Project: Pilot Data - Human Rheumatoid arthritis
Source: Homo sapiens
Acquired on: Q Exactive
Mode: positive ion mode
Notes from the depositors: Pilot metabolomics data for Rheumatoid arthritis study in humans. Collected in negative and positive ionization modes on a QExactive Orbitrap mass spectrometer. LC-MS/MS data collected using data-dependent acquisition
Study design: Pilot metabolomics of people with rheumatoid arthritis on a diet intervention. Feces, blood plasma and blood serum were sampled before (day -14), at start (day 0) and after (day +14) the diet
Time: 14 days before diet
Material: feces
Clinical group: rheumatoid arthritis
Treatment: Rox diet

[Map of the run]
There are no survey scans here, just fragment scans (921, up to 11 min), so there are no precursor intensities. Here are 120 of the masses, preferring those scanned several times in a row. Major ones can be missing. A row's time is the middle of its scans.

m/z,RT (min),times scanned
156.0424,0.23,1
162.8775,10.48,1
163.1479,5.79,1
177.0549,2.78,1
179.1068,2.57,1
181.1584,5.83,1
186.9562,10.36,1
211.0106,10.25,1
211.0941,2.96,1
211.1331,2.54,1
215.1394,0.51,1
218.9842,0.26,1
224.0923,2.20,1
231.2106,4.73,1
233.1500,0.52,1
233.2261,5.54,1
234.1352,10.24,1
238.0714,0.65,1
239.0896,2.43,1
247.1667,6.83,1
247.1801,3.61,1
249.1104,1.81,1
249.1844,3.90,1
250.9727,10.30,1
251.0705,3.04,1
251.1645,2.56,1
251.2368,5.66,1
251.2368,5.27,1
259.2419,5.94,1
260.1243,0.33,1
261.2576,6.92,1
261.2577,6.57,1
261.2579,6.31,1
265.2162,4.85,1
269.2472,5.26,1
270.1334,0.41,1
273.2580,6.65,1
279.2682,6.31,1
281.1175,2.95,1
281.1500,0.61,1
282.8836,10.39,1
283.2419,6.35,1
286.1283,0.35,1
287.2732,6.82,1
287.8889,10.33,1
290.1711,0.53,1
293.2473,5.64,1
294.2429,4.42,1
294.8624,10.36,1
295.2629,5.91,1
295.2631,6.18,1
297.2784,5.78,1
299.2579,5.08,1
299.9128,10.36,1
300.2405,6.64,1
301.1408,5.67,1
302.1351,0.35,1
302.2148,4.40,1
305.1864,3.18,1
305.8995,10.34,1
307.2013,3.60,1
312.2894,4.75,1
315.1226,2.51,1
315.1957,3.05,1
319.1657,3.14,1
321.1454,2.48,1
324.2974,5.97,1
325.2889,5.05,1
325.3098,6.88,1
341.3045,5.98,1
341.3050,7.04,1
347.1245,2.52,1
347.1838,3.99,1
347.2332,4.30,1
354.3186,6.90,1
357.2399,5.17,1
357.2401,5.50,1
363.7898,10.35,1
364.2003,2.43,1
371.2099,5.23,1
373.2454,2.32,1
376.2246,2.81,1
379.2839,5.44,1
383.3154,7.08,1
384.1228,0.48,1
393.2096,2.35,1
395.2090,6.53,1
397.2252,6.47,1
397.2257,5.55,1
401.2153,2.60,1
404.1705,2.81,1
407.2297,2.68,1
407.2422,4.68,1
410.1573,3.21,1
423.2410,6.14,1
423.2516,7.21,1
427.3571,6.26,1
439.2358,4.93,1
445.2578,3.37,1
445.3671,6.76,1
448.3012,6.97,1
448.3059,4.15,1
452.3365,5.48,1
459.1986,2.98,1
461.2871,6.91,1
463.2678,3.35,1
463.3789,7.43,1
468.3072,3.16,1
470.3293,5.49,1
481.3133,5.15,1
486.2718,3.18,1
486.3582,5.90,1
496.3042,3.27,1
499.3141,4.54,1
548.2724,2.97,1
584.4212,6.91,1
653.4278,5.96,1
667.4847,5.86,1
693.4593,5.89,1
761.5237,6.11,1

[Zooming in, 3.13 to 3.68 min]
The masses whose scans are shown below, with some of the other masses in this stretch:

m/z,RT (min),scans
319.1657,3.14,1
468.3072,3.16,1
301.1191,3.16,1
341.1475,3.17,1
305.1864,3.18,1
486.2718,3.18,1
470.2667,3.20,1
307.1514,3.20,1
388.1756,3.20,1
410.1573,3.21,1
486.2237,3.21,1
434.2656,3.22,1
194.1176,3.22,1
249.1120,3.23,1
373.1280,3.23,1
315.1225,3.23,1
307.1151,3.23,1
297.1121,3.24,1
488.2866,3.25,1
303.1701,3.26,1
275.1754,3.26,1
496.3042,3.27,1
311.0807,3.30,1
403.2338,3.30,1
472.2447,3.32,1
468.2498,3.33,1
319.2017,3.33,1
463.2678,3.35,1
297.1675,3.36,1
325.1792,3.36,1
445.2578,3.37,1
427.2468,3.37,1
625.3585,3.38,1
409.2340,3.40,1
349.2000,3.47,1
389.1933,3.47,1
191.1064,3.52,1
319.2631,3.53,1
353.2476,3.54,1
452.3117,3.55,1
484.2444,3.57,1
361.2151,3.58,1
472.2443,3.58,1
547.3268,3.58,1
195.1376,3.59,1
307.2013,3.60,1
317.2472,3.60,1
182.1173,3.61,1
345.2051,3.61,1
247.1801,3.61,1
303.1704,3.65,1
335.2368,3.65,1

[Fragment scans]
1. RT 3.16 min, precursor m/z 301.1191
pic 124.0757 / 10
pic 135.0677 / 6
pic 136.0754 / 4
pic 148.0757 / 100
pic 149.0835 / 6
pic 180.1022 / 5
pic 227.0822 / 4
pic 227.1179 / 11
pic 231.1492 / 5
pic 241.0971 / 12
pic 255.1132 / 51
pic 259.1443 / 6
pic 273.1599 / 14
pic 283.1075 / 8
Likely formula C16H16N2O4 ([M+H]+, ion C16H17N2O4+).
Fragment ions:
- m/z 283.1075 C16H15N2O3+ (H2O lost)
- m/z 255.1132 C15H15N2O2+ (CH2O2 lost)
- m/z 241.0971 C14H13N2O2+ (C2H4O2 lost)
- m/z 227.1179 C14H15N2O+ (C2H2O3 lost)
- m/z 227.0822 C13H11N2O2+ (C3H6O2 lost)
- m/z 180.1022 C10H14NO2+
- m/z 148.0757 C9H10NO+
- m/z 136.0754 C8H10NO+
- m/z 124.0757 C7H10NO+

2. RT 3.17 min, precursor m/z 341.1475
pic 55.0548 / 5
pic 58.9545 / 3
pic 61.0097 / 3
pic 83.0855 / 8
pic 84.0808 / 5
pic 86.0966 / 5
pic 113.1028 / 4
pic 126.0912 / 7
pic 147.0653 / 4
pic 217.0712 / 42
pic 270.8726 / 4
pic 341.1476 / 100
Likely formula C17H22N2O4 ([M+Na]+, ion C17H22N2NaO4+). Another ion of the same compound would help confirm this.
Fragment ions:
- m/z 341.1476 precursor
- m/z 217.0712 C10H12NNaO3+•
- m/z 147.0653 C6H11O4+
- m/z 126.0912 C7H12NO+
- m/z 86.0966 C5H12N+
- m/z 84.0808 C5H10N+
- m/z 83.0855 C6H11+
- m/z 55.0548 C4H7+

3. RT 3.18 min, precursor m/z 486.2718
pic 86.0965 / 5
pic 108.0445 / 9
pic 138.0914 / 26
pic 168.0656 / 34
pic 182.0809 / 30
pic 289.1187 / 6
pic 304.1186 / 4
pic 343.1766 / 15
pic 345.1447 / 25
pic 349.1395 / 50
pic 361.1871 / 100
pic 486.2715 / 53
Low-mass fragments fit 168.0656 C8H10NO3+, 138.0914 C8H12NO+, 108.0445 C6H6NO+.

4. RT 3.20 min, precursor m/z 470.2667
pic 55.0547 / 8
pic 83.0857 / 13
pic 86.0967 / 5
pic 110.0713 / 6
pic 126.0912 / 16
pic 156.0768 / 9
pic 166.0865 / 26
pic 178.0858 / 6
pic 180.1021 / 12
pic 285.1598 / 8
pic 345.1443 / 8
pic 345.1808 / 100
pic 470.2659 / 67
Ion formula probably C26H36N3O5+. May be an in-source fragment.
Fragment ions:
- m/z 470.2659 precursor
- m/z 345.1808 C19H25N2O4+
- m/z 345.1443 C18H21N2O5+
- m/z 285.1598 C17H21N2O2+
- m/z 180.1021 C10H14NO2+
- m/z 178.0858 C10H12NO2+
- m/z 166.0865 C9H12NO2+
- m/z 156.0768 C6H10N3O2+
- m/z 126.0912 C7H12NO+
- m/z 110.0713 C5H8N3+
- m/z 86.0967 C5H12N+
- m/z 83.0857 C6H11+
- m/z 55.0547 C4H7+

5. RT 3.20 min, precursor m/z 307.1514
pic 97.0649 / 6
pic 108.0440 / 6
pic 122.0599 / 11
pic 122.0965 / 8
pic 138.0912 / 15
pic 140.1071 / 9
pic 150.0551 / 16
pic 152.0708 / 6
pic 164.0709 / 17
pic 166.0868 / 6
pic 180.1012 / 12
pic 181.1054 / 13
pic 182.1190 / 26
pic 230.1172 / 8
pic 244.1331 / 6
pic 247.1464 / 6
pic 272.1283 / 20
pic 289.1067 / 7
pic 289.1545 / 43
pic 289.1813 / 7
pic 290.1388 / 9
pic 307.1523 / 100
Low-mass fragments fit 140.1071 C8H14NO+, 138.0912 C8H12NO+, 122.0965 C8H12N+, 122.0599 C7H8NO+, 108.0440 C6H6NO+, 97.0649 C6H9O+.

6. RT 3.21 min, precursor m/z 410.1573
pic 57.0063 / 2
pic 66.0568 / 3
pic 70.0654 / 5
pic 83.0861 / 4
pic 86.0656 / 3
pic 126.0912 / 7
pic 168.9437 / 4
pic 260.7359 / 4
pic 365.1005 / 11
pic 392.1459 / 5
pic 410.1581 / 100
Ion formula probably C21H25NNaO6+.
Fragment ions:
- m/z 410.1581 precursor
- m/z 392.1459 C21H23NNaO5+ (H2O lost)
- m/z 365.1005 C19H18NaO6+ (C2H7N lost)
- m/z 126.0912 C7H12NO+
- m/z 83.0861 C6H11+
- m/z 70.0654 C4H8N+

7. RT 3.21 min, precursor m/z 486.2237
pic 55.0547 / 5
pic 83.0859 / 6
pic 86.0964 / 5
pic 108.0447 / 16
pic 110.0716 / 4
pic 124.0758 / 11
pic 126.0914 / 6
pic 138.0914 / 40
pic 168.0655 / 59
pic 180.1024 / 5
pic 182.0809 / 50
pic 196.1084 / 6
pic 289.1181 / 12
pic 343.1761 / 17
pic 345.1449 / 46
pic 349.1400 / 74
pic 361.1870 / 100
Low-mass fragments fit 168.0655 C8H10NO3+, 138.0914 C8H12NO+, 126.0914 C7H12NO+, 124.0758 C7H10NO+, 108.0447 C6H6NO+, 86.0964 C5H12N+, 83.0859 C6H11+, 55.0547 C4H7+.

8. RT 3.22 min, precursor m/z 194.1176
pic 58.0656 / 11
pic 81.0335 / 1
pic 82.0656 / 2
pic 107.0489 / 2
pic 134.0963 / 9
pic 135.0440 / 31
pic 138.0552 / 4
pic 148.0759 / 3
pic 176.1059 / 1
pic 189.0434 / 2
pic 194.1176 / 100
[M]+ of C11H16NO2; best candidate, uncertain: (4-carboxyphenyl)methyl-trimethylazanium, C[N+](C)(C)Cc1ccc(C(=O)O)cc1.
Fragment ions:
- m/z 194.1176 precursor
- m/z 148.0759 C9H10NO+ (C2H6O lost)
- m/z 138.0552 C7H8NO2+ (C4H8 lost)
- m/z 135.0440 C8H7O2+ (C3H9N lost)
- m/z 134.0963 C9H12N+ (C2H4O2 lost)
- m/z 107.0489 C7H7O+ (C4H9NO lost)
- m/z 82.0656 C5H8N+
- m/z 81.0335 C5H5O+
- m/z 58.0656 C3H8N+
Structure candidates for C11H16NO2 [M]+, most likely first:
- (4-carboxyphenyl)methyl-trimethylazanium, C[N+](C)(C)Cc1ccc(C(=O)O)cc1: 53%
- (3-carboxyphenyl)methyl-trimethylazanium, C[N+](C)(C)Cc1cccc(C(=O)O)c1: 6%
- something else: 41%

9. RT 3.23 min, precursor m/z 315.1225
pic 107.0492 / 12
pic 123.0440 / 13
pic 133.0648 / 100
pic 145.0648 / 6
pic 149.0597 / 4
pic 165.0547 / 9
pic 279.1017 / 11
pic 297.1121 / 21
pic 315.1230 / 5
Likely formula C18H18O5 ([M+H]+, ion C18H19O5+). Likely class: Furanoid lignans.
Fragment ions:
- m/z 315.1230 precursor
- m/z 297.1121 C18H17O4+ (H2O lost)
- m/z 279.1017 C18H15O3+ (2 H2O lost)
- m/z 165.0547 C9H9O3+
- m/z 149.0597 C9H9O2+
- m/z 145.0648 C10H9O+
- m/z 133.0648 C9H9O+
- m/z 123.0440 C7H7O2+
- m/z 107.0492 C7H7O+
Structure candidates for C18H18O5 [M+H]+, most likely first:
- 5-Hydroxyenterolactone, O=C1OCC(Cc2cccc(O)c2)C1Cc1cc(O)cc(O)c1: 26%
- 4'-Hydroxyenterolactone, O=C1OCC(Cc2ccc(O)c(O)c2)C1Cc1cccc(O)c1: 10%
- 4-Hydroxyenterolactone, O=C1OCC(Cc2cccc(O)c2)C1Cc1ccc(O)c(O)c1: 8%
- 6'-Hydroxyenterolactone, O=C1OCC(Cc2cc(O)ccc2O)C1Cc1cccc(O)c1: 4%
- 6-Hydroxyenterolactone, O=C1OCC(Cc2cccc(O)c2)C1Cc1cc(O)ccc1O: 4%
- something else: 48%

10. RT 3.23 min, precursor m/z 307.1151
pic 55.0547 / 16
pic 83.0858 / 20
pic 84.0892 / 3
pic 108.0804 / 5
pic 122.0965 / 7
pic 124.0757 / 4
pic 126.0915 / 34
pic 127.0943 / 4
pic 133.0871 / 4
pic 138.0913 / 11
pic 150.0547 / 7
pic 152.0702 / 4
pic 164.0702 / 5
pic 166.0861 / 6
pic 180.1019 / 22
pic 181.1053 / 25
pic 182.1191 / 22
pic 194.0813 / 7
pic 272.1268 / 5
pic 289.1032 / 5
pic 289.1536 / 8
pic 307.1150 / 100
Ion formula probably C14H20NaO6+. This spectrum alone may not be enough to confirm it.

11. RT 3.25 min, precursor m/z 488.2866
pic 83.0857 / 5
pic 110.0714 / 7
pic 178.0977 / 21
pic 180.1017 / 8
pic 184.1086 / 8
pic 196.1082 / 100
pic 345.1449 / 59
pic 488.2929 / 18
Low-mass fragments fit 110.0714 C5H8N3+, 83.0857 C6H11+. Ranked ion formulas (unconfirmed): C25H38N5O5+ 0.23.

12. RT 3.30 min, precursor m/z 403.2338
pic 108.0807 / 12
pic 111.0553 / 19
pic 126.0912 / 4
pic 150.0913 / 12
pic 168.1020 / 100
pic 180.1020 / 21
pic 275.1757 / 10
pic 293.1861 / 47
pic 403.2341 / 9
Ion formula probably C21H31N4O4+.
Fragment ions:
- m/z 403.2341 precursor
- m/z 293.1861 C16H25N2O3+
- m/z 275.1757 C16H23N2O2+
- m/z 180.1020 C10H14NO2+
- m/z 168.1020 C9H14NO2+
- m/z 150.0913 C9H12NO+
- m/z 126.0912 C7H12NO+
- m/z 111.0553 C5H7N2O+
- m/z 108.0807 C7H10N+

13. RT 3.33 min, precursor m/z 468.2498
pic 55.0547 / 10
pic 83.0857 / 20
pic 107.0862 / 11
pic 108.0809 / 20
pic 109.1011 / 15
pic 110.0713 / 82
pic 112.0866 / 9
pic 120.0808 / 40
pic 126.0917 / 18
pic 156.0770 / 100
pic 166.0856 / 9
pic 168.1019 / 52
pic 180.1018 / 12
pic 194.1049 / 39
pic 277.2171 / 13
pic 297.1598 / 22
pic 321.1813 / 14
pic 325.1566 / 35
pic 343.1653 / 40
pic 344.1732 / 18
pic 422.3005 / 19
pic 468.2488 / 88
Ion formula probably C26H34N3O5+. This scan alone may not settle the call.
Fragment ions:
- m/z 468.2488 precursor
- m/z 344.1732 C19H24N2O4+•
- m/z 343.1653 C19H23N2O4+
- m/z 321.1813 C17H25N2O4+
- m/z 297.1598 C18H21N2O2+
- m/z 277.2171 C18H29O2+
- m/z 194.1049 C10H14N2O2+•
- m/z 180.1018 C10H14NO2+
- m/z 168.1019 C9H14NO2+
- m/z 166.0856 C9H12NO2+
- m/z 156.0770 C6H10N3O2+
- m/z 126.0917 C7H12NO+
- m/z 120.0808 C8H10N+
- m/z 112.0866 C5H10N3+
- m/z 110.0713 C5H8N3+
- m/z 109.1011 C8H13+
- m/z 108.0809 C7H10N+
- m/z 107.0862 C8H11+
- m/z 83.0857 C6H11+
- m/z 55.0547 C4H7+

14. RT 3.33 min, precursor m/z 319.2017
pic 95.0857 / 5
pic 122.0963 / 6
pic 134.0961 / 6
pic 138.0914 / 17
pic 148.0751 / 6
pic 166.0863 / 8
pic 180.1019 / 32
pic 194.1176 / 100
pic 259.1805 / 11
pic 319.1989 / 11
Ion formula probably C18H27N2O3+. Another ion of the same compound would help confirm this.
Fragment ions:
- m/z 319.1989 precursor
- m/z 259.1805 C16H23N2O+ (C2H4O2 lost)
- m/z 194.1176 C11H16NO2+
- m/z 180.1019 C10H14NO2+
- m/z 166.0863 C9H12NO2+
- m/z 148.0751 C9H10NO+
- m/z 138.0914 C8H12NO+
- m/z 134.0961 C9H12N+
- m/z 122.0963 C8H12N+
- m/z 95.0857 C7H11+

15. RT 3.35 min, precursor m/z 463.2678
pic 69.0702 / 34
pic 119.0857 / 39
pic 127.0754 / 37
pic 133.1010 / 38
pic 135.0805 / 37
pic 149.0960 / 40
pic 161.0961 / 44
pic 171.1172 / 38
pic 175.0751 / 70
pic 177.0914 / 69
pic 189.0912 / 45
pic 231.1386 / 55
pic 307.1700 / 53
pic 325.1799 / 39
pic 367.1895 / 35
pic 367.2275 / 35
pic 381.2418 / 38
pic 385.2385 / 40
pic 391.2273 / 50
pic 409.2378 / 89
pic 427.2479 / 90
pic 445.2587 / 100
Likely formula C26H38O7 ([M+H]+, ion C26H39O7+).
Fragment ions:
- m/z 445.2587 C26H37O6+ (H2O lost)
- m/z 427.2479 C26H35O5+ (2 H2O lost)
- m/z 409.2378 C26H33O4+ (3 H2O lost)
- m/z 391.2273 C26H31O3+
- m/z 385.2385 C24H33O4+ (C2H6O3 lost)
- m/z 381.2418 C25H33O3+
- m/z 367.2275 C24H31O3+
- m/z 367.1895 C23H27O4+
- m/z 231.1386 C15H19O2+
- m/z 189.0912 C12H13O2+
- m/z 177.0914 C11H13O2+
- m/z 175.0751 C11H11O2+
- m/z 171.1172 C13H15+
- m/z 161.0961 C11H13O+
- m/z 149.0960 C10H13O+
- m/z 135.0805 C9H11O+
- m/z 133.1010 C10H13+
- m/z 127.0754 C7H11O2+
- m/z 119.0857 C9H11+
- m/z 69.0702 C5H9+

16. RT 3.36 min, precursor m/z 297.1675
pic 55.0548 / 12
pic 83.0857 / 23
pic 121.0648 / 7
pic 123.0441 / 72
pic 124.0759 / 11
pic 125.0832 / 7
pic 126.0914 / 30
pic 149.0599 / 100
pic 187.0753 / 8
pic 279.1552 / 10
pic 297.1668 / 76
Low-mass fragments fit 126.0914 C7H12NO+, 124.0759 C7H10NO+, 83.0857 C6H11+.

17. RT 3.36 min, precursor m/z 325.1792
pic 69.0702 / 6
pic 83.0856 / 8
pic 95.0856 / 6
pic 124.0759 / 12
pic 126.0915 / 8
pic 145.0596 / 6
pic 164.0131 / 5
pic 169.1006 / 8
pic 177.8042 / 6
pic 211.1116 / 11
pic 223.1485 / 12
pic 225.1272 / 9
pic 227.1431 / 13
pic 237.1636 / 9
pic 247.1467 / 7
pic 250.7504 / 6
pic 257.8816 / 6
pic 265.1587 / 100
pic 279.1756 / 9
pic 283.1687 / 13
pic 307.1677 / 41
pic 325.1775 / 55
Neutral losses: C2H2O to 283.1687, C2H4O2 to 265.1587. Low-mass fragments fit 126.0915 C7H12NO+, 124.0759 C7H10NO+, 95.0856 C7H11+, 83.0856 C6H11+, 69.0702 C5H9+.

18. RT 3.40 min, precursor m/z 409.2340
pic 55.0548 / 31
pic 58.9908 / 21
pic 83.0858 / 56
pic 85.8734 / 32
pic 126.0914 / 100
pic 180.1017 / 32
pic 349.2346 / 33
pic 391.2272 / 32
Ranked ion formulas (unconfirmed): C21H33N2O6+ 0.66. The first would be C21H32N2O6 as [M+H]+. Under C21H33N2O6+: assigned product ions: 180.1017 C10H14NO2+, 126.0914 C7H12NO+, 83.0858 C6H11+, 55.0548 C4H7+.

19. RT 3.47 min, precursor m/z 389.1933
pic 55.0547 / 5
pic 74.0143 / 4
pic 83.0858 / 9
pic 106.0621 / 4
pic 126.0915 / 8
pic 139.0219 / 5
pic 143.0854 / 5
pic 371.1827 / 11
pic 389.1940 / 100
Ion formula probably C20H30NaO6+.
Fragment ions:
- m/z 389.1940 precursor
- m/z 371.1827 C20H28NaO5+ (H2O lost)
- m/z 143.0854 C11H11+
- m/z 83.0858 C6H11+
- m/z 55.0547 C4H7+
Structure candidates for C20H30O6 [M+Na]+, most likely first:
- sinularolide A, C=C1C(=O)OC2C(O)C(C)=CCCC(C)=CCCC(O)(CO)C(O)CC12: 12%
- CCCCCC(O)C=CC1C(O)CC2OC(=CCCCC(=O)O)C(=O)C21: 6%
- something else: 82%

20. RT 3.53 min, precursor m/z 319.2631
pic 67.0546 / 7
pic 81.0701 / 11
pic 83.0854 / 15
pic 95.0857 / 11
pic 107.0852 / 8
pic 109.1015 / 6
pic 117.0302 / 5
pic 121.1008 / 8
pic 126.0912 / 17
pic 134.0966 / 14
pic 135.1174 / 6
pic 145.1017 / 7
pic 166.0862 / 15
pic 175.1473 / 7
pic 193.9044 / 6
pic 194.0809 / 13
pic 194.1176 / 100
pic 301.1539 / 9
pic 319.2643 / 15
Likely formula C21H34O2 ([M+H]+, ion C21H35O2+). Much of the strong signal is not assigned to this ion.

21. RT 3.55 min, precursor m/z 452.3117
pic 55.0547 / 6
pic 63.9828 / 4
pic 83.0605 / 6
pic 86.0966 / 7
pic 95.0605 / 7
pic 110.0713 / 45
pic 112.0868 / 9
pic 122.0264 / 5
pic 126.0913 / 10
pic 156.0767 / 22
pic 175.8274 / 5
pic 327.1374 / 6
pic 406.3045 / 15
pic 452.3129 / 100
Likely formula C24H41N3O5 ([M+H]+, ion C24H42N3O5+). Likely class: Carboxylic acids and derivatives.
Fragment ions:
- m/z 452.3129 precursor
- m/z 156.0767 C6H10N3O2+
- m/z 126.0913 C7H12NO+
- m/z 112.0868 C5H10N3+
- m/z 110.0713 C5H8N3+
- m/z 95.0605 C5H7N2+
- m/z 86.0966 C5H12N+
- m/z 83.0605 C4H7N2+
- m/z 55.0547 C4H7+
Structure candidates for C24H41N3O5 [M+H]+, most likely first:
- O=C(O)CCCCCCCCCCCCCCCCC(=O)NC(Cc1cnc[nH]1)C(=O)O (in silico): 12%
- O=C(CCCCCCCC1OC1CCCCCCCCO)NC(Cc1cnc[nH]1)C(=O)O (in silico): 4%
- something else: 84%

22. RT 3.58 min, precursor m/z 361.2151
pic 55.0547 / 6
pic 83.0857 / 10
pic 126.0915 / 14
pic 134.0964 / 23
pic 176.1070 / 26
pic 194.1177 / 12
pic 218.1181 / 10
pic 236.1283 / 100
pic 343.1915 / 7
Low-mass fragments fit 134.0964 C9H12N+, 126.0915 C7H12NO+, 83.0857 C6H11+, 55.0547 C4H7+.

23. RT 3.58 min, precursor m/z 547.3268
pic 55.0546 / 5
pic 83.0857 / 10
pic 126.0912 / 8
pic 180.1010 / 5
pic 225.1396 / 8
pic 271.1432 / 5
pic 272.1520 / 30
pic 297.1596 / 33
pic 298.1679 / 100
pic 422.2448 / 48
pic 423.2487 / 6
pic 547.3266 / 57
Low-mass fragments fit 126.0912 C7H12NO+, 83.0857 C6H11+.

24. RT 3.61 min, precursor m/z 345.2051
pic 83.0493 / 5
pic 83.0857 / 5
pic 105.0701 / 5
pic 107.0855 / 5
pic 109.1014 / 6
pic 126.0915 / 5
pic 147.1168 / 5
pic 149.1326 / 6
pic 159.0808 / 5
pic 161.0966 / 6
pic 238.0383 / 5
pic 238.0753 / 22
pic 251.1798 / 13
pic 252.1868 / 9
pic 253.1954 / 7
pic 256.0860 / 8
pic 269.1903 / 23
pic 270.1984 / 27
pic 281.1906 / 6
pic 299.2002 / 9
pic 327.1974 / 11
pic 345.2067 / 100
Composition C21H29O4+; not identified further.
Fragment ions:
- m/z 345.2067 precursor
- m/z 299.2002 C20H27O2+ (CH2O2 lost)
- m/z 281.1906 C20H25O+ (CH2O2 + H2O lost)
- m/z 270.1984 C19H26O+•
- m/z 269.1903 C19H25O+ (C2H4O3 lost)
- m/z 253.1954 C19H25+ (C2H4O4 lost)
- m/z 252.1868 C19H24+•
- m/z 251.1798 C19H23+ (C2H6O4 lost)
- m/z 161.0966 C11H13O+
- m/z 159.0808 C11H11O+
- m/z 149.1326 C11H17+
- m/z 147.1168 C11H15+
- m/z 109.1014 C8H13+
- m/z 107.0855 C8H11+
- m/z 105.0701 C8H9+
- m/z 83.0857 C6H11+
- m/z 83.0493 C5H7O+
Structure candidates for C21H32O6 [M+H-2H2O]+, most likely first:
- CC12CCC(O)CC1CCC1C2C(=O)CC2(C)C1CCC2(O)C(O)C(=O)O: 10%
- something else: 90%

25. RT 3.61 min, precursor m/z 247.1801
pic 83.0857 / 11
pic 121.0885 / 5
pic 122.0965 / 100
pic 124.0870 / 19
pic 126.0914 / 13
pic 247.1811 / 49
Ion formula probably C15H23N2O+.
Fragment ions:
- m/z 247.1811 precursor
- m/z 126.0914 C7H12NO+
- m/z 122.0965 C8H12N+
- m/z 83.0857 C6H11+

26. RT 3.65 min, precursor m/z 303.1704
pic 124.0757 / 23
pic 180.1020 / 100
Ion formula probably C17H23N2O3+.
Fragment ions:
- m/z 180.1020 C10H14NO2+
- m/z 124.0757 C7H10NO+

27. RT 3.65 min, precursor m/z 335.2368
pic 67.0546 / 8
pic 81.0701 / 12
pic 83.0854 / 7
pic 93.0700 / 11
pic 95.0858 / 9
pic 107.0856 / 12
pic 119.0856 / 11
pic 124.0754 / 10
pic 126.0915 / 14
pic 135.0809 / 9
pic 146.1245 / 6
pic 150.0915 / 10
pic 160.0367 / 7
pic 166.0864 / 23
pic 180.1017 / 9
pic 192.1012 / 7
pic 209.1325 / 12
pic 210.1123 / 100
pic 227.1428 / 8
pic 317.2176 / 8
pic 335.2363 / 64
Ion formula probably C24H31O+. Another ion of the same compound would help confirm this. Much of the strong signal is not assigned to this ion.

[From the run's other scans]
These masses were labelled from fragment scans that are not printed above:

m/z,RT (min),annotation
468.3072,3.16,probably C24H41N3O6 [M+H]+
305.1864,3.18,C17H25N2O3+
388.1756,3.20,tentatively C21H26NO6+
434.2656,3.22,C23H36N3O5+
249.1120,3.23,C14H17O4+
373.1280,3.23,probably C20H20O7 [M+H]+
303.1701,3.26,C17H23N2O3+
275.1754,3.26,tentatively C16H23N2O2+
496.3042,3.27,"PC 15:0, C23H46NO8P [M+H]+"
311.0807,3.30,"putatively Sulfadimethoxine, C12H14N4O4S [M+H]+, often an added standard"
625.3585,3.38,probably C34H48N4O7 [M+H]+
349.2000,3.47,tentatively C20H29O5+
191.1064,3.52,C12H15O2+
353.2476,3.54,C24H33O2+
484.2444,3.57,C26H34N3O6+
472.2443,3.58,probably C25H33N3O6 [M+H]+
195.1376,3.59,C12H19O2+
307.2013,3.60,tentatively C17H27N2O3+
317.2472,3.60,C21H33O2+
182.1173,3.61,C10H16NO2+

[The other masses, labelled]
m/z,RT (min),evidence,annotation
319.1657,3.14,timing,probably [M+H]+ of the molecule that gives 341.1475 (C17H22N2O4)
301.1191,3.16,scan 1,probably C16H16N2O4 [M+H]+
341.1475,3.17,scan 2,probably C17H22N2O4 [M+Na]+
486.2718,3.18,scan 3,unknown
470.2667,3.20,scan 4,tentatively C26H36N3O5+
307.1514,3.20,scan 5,unknown
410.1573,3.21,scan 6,tentatively C21H25NNaO6+
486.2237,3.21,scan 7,unknown
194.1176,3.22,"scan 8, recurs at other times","tentatively (4-carboxyphenyl)methyl-trimethylazanium, C11H16NO2 [M]+, usually a lab contaminant (perhaps background, or a peak's tail)"
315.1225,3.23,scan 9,probably C18H18O5 [M+H]+
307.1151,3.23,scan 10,tentatively C14H20NaO6+
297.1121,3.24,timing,probably [M+H-H2O]+ of the molecule that gives 315.1225 (C18H18O5)
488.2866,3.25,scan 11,unknown
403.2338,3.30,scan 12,tentatively C21H31N4O4+
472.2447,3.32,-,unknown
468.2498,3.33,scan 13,tentatively C26H34N3O5+
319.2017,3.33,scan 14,tentatively C18H27N2O3+
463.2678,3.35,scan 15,probably C26H38O7 [M+H]+
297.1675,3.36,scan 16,unknown
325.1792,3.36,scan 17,unknown
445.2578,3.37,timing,probably [M+H-H2O]+ of the molecule that gives 463.2678 (C26H38O7)
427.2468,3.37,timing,probably [M+H-2H2O]+ of the molecule that gives 463.2678 (C26H38O7)
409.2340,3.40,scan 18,unknown
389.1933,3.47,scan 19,tentatively C20H30NaO6+
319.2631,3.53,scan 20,probably C21H34O2 [M+H]+ (the spectrum may be mixed)
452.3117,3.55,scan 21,probably C24H41N3O5 [M+H]+
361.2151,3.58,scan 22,unknown
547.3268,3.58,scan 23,unknown
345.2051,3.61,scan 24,C21H29O4+
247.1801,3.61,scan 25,tentatively C15H23N2O+
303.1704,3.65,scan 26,tentatively C17H23N2O3+
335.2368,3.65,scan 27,tentatively C24H31O+ (the spectrum may be mixed)

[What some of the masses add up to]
- At 3.17 min, 2 masses probably come from one molecule, C17H22N2O4: 341.1475 [M+Na]+ and 319.1657 [M+H]+.
- At 3.23 min, 2 masses probably come from one molecule, C18H18O5: 315.1225 [M+H]+ and 297.1121 [M+H-H2O]+.
- At 3.35 min, 3 masses probably come from one molecule, C26H38O7: 463.2678 [M+H]+, 445.2578 [M+H-H2O]+ and 427.2468 [M+H-2H2O]+.